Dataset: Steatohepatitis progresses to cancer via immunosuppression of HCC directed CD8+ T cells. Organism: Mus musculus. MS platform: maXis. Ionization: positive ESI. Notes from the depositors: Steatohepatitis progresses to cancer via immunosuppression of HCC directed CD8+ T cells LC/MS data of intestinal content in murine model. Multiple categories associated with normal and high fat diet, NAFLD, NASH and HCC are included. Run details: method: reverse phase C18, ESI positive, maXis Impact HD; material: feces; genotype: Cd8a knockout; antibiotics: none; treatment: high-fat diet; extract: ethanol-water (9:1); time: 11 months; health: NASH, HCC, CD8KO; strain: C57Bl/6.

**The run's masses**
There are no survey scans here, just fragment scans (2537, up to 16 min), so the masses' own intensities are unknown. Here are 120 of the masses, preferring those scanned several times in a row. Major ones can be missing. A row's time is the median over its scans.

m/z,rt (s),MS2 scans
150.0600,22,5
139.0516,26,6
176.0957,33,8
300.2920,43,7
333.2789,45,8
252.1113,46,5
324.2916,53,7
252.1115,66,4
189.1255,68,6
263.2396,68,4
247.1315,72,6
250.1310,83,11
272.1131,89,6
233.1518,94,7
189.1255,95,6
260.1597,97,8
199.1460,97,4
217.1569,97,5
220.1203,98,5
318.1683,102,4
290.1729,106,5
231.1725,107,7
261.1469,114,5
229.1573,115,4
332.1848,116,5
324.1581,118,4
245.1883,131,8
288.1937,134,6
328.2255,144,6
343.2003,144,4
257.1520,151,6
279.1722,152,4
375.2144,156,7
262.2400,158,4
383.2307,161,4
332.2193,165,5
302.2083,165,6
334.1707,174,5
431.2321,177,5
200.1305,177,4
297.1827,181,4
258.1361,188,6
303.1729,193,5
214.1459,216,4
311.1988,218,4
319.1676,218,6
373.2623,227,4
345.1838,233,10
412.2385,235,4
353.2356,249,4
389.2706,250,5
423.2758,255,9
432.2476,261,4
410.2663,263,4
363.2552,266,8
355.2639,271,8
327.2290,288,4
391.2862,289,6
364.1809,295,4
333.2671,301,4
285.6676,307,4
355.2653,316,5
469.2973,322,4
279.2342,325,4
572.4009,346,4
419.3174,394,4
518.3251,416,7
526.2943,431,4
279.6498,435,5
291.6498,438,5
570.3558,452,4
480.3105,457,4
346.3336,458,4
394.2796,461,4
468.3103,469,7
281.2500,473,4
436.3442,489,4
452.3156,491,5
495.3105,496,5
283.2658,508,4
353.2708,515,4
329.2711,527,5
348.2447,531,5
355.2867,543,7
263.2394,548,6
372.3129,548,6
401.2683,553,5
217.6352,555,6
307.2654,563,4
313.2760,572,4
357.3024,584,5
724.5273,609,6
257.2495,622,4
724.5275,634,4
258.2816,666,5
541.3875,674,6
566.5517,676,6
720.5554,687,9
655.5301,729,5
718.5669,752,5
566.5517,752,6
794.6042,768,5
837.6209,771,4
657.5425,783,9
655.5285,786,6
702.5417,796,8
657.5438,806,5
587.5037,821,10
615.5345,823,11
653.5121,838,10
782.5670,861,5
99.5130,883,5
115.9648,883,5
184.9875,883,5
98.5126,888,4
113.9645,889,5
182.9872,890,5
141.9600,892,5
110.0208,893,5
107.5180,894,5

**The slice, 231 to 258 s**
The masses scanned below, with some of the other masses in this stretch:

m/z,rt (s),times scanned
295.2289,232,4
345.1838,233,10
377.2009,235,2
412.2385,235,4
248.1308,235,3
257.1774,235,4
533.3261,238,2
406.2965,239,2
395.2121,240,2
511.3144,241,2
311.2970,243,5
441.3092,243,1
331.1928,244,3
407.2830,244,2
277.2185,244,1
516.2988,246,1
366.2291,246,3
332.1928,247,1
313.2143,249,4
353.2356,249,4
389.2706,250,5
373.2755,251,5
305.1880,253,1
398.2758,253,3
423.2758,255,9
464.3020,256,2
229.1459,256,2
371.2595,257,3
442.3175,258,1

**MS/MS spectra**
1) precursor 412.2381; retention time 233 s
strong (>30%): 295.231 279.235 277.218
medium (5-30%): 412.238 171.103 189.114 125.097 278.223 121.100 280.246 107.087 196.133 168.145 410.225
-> Small ions: 107.087 C8H11+.

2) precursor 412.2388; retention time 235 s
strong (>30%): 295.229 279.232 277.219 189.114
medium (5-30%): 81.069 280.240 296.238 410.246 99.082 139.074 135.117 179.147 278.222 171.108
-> Small ions: 99.082 C6H11O+.

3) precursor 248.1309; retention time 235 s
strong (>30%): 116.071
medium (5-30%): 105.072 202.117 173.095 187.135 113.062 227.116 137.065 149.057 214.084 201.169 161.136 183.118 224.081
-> Candidate ion formulas, none certain: C14H18NO3+ 0.15. Small ions: 116.071 C5H10NO2+.

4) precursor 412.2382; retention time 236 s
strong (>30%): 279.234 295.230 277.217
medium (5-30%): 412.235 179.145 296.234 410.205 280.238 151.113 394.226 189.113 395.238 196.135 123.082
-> Precursor loses H2O to 394.226. Small ions: 151.113 C10H15O+.

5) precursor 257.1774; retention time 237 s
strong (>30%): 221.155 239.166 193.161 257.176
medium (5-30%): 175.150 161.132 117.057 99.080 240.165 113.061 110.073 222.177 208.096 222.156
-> Best ion formula, uncertain: C14H25O4+. A better scan would help confirm this.
Annotated peaks: m/z 99.080 C6H11O+; m/z 113.061 C6H9O2+; m/z 117.057 C5H9O3+; m/z 161.132 C12H17+; m/z 175.150 C13H19+; m/z 193.161 C13H21O+ (loss of CH2O2 + H2O); m/z 221.155 C14H21O2+ (loss of 2 H2O); m/z 239.166 C14H23O3+ (loss of H2O); m/z 257.176 C14H25O4+ precursor

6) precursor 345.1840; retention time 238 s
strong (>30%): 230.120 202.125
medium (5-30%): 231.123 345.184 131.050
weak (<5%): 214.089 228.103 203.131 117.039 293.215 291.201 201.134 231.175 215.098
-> Likely formula C19H24N2O4 ([M+H]+, ion C19H25N2O4+). A better scan would help confirm this.
Annotated peaks: m/z 131.050 C9H7O+; m/z 202.125 C13H16NO+; m/z 214.089 C13H12NO2+; m/z 228.103 C14H14NO2+; m/z 230.120 C14H16NO2+; m/z 345.184 C19H25N2O4+ precursor

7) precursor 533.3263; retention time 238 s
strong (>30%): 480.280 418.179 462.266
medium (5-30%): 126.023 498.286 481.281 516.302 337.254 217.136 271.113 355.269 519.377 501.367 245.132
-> Likely formula C26H45NO7S ([M+NH4]+, ion C26H49N2O7S+).
Chance of each structure for C26H45NO7S [M+NH4]+: taurohyocholic acid, CC(CCC(=O)NCCS(=O)(=O)O)C1CCC2C3C(O)C(O)C4CC(O)CCC4(C)C3CCC12C: 0.06; CC(CCC(=O)NCCS(=O)(=O)O)C1CCC2C3(O)CCC4CC(O)CCC4(C)C3CC(O)C12C: 0.05; CC(CCC(=O)NCCS(=O)(=O)O)C1CCC2C3C(O)CC4CC(O)CCC4(C)C3(O)CCC12C: 0.05; CC(CCC(=O)NCCS(=O)(=O)O)C1CCC2(O)C3C(O)CC4CC(O)CCC4(C)C3CCC12C: 0.04; not listed: 0.80
Annotated peaks: m/z 126.023 C2H8NO3S+; m/z 355.269 C21H39O2S+; m/z 480.280 C26H42NO5S+ (loss of 2 H2O + NH3); m/z 516.302 C26H46NO7S+ (loss of NH3)

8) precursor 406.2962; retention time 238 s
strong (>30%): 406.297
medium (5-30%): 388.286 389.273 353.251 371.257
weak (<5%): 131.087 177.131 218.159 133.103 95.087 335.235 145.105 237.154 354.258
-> Best ion formula, uncertain: C24H40NO4+.
Annotated peaks: m/z 95.087 C7H11+; m/z 131.087 C10H11+; m/z 133.103 C10H13+; m/z 335.235 C24H31O+; m/z 353.251 C24H33O2+ (loss of 2 H2O + NH3); m/z 371.257 C24H35O3+ (loss of H2O + NH3); m/z 388.286 C24H38NO3+ (loss of H2O); m/z 389.273 C24H37O4+ (loss of NH3); m/z 406.297 C24H40NO4+ precursor

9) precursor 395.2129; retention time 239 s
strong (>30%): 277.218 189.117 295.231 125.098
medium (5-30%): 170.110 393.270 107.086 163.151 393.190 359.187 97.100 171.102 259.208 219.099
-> Small ions: 125.098 C8H13O+, 107.086 C8H11+.

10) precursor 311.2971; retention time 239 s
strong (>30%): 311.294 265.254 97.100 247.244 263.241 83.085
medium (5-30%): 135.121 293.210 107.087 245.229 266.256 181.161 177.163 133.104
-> Likely formula C20H38O2 ([M+H]+, ion C20H39O2+).

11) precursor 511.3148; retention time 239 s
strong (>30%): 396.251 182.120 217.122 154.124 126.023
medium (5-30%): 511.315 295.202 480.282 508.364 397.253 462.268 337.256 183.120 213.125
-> Likely formula C25H42N4O7 ([M+H]+, ion C25H43N4O7+). A better scan would help confirm this.
Annotated peaks: m/z 154.124 C9H16NO+; m/z 213.125 C10H17N2O3+; m/z 295.202 C16H27N2O3+; m/z 396.251 C20H34N3O5+; m/z 511.315 C25H43N4O7+ precursor

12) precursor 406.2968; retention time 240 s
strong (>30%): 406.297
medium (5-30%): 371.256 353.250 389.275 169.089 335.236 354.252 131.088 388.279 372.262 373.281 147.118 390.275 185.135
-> Best ion formula, uncertain: C24H40NO4+.

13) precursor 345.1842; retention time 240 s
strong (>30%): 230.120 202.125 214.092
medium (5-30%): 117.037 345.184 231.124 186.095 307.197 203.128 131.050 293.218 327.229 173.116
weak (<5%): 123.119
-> Likely formula C19H24N2O4 ([M+H]+, ion C19H25N2O4+). A better scan would help confirm this.
Annotated peaks: m/z 131.050 C9H7O+; m/z 202.125 C13H16NO+; m/z 230.120 C14H16NO2+; m/z 345.184 C19H25N2O4+ precursor

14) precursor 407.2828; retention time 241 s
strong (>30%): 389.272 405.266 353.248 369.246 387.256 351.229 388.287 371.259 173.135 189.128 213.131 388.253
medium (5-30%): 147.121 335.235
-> Ion formula C24H39O5+; adduct and structure open. A better scan would help confirm this.

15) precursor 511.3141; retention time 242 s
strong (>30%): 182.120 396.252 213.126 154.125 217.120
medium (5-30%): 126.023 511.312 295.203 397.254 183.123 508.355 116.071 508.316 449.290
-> Likely formula C25H42N4O7 ([M+H]+, ion C25H43N4O7+).
Annotated peaks: m/z 116.071 C5H10NO2+; m/z 182.120 C10H16NO2+; m/z 213.126 C10H17N2O3+; m/z 217.120 C9H17N2O4+; m/z 295.203 C16H27N2O3+; m/z 396.252 C20H34N3O5+; m/z 511.312 C25H43N4O7+ precursor

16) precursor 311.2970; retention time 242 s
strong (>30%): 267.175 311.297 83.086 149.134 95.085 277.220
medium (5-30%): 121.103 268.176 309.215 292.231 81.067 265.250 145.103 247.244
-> Best ion formula, uncertain: C20H39O2+. A better scan would help confirm this. Some main peaks are unassigned, so the spectrum may be mixed.

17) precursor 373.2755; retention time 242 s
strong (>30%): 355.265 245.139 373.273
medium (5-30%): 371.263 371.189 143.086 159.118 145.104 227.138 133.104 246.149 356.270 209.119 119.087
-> Best ion formula, uncertain: C24H37O3+.

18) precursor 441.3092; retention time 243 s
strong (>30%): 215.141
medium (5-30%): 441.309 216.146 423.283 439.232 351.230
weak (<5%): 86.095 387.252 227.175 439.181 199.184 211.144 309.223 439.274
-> Likely formula C22H40N4O5 ([M+H]+, ion C22H41N4O5+). Likely class: Polypeptides.
Chance of each structure for C22H40N4O5 [M+H]+: CC(C)CC(N)C(=O)NC(CC(C)C)C(=O)N1CCCC1C(=O)NC(C(=O)O)C(C)C (in silico): 0.05; CCC(C)C(NC(=O)C(N)CC(C)C)C(=O)N1CCCC1C(=O)NC(C(=O)O)C(C)C (in silico): 0.03; CCC(C)C(N)C(=O)NC(CC(C)C)C(=O)N1CCCC1C(=O)NC(C(=O)O)C(C)C (in silico): 0.03; not listed: 0.89
Annotated peaks: m/z 215.141 C10H19N2O3+; m/z 351.230 C19H31N2O4+ (loss of C3H10N2O); m/z 441.309 C22H41N4O5+ precursor

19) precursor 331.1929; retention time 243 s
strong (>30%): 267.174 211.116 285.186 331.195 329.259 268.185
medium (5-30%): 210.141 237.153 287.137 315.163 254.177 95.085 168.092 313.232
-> Best ion formula, uncertain: C20H27O4+.

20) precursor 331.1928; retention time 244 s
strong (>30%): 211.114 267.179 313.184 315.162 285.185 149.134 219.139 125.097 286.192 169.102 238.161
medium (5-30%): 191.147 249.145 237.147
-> Precursor loses H2O to 313.184, CH2O2 + H2O to 267.179. Small ions: 169.102 C13H13+, 149.134 C11H17+.

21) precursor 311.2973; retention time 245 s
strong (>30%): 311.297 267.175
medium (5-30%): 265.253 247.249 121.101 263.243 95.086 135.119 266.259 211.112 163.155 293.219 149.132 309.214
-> Ion formula C20H39O2+; adduct and structure open. A better scan would help confirm this. Some main peaks are unassigned, so the spectrum may be mixed.

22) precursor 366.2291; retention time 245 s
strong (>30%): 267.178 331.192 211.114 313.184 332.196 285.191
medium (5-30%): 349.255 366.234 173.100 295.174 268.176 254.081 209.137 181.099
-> Ion formula C20H32NO5+; adduct and structure open.

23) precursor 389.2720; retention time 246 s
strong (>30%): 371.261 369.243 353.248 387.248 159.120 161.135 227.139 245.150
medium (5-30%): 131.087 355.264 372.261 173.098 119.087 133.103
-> Precursor loses H2O to 371.261. Small ions: 133.103 C10H13+, 131.087 C10H11+, 119.087 C9H11+.

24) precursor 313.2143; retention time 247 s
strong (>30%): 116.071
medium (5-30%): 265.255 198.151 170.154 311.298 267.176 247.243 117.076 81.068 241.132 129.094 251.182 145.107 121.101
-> Likely formula C16H28N2O4 ([M+H]+, ion C16H29N2O4+). A better scan would help confirm this.
Annotated peaks: m/z 116.071 C5H10NO2+; m/z 121.101 C9H13+; m/z 170.154 C10H20NO+; m/z 198.151 C11H20NO2+

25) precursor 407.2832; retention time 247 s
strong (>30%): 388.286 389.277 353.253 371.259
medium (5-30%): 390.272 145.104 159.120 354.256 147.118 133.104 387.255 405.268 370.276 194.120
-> Ion formula C24H39O5+; adduct and structure open. A better scan would help confirm this.

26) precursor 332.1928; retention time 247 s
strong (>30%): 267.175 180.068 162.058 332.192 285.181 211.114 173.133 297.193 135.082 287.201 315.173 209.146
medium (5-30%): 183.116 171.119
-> Small ions: 173.133 C13H17+.

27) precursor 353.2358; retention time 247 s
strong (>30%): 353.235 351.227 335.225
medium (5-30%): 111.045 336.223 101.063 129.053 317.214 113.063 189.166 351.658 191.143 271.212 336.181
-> Ion formula C20H33O5+; adduct and structure open. A better scan would help confirm this.

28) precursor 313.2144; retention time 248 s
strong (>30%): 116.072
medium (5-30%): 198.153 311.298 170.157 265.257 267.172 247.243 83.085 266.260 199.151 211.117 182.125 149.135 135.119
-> Likely formula C16H28N2O4 ([M+H]+, ion C16H29N2O4+). A better scan would help confirm this.
Annotated peaks: m/z 83.085 C6H11+; m/z 116.072 C5H10NO2+; m/z 135.119 C10H15+; m/z 149.135 C11H17+; m/z 267.172 C14H23N2O3+ (loss of C2H6O)

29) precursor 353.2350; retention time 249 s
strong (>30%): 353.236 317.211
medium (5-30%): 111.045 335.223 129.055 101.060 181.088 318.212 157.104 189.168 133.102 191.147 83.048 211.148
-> Likely formula C20H32O5 ([M+H]+, ion C20H33O5+).
Annotated peaks: m/z 83.048 C5H7O+; m/z 101.060 C5H9O2+; m/z 111.045 C6H7O2+; m/z 129.055 C6H9O3+; m/z 133.102 C10H13+; m/z 181.088 C10H13O3+; m/z 317.211 C20H29O3+ (loss of 2 H2O); m/z 335.223 C20H31O4+ (loss of H2O); m/z 353.236 C20H33O5+ precursor

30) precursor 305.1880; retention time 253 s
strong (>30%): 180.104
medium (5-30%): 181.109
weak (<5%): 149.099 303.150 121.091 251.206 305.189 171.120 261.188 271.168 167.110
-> Likely formula C17H24N2O3 ([M+H]+, ion C17H25N2O3+). A better scan would help confirm this.
Annotated peaks: m/z 180.104 C10H14NO2+; m/z 305.189 C17H25N2O3+ precursor

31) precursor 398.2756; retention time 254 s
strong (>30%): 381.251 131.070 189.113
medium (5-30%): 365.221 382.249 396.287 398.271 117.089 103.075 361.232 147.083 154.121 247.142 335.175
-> Precursor loses NH3 to 381.251.

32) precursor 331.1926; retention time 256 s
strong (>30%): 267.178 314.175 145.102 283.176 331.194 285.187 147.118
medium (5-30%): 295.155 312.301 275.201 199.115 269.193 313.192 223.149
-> Best ion formula, uncertain: C20H27O4+. Some main peaks are unassigned, so the spectrum may be mixed.

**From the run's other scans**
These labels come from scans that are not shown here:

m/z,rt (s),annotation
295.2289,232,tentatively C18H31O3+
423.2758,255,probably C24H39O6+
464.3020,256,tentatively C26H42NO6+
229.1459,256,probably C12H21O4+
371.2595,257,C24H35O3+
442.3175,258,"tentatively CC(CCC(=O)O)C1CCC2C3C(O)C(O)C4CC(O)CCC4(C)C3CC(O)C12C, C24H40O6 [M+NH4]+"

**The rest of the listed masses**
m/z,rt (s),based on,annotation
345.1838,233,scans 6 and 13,probably C19H24N2O4 [M+H]+
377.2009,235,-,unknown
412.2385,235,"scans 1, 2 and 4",unknown
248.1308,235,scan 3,unknown
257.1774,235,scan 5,tentatively C14H25O4+
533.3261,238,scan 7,probably C26H45NO7S [M+NH4]+
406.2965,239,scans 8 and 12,tentatively C24H40NO4+
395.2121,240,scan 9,unknown
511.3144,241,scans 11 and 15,probably C25H42N4O7 [M+H]+
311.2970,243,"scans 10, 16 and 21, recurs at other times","probably C20H38O2 [M+H]+ (perhaps background, or a peak's tail)"
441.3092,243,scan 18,probably C22H40N4O5 [M+H]+
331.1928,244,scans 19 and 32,tentatively C20H27O4+
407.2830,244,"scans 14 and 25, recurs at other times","probably C24H39O5+ (perhaps background, or a peak's tail)"
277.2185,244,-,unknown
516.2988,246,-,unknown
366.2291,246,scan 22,probably C20H32NO5+
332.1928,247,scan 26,unknown
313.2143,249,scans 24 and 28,probably C16H28N2O4 [M+H]+
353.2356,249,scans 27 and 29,probably C20H32O5 [M+H]+
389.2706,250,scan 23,unknown
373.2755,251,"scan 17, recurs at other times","tentatively C24H37O3+ (perhaps background, or a peak's tail)"
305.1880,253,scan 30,probably C17H24N2O3 [M+H]+
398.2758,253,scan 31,unknown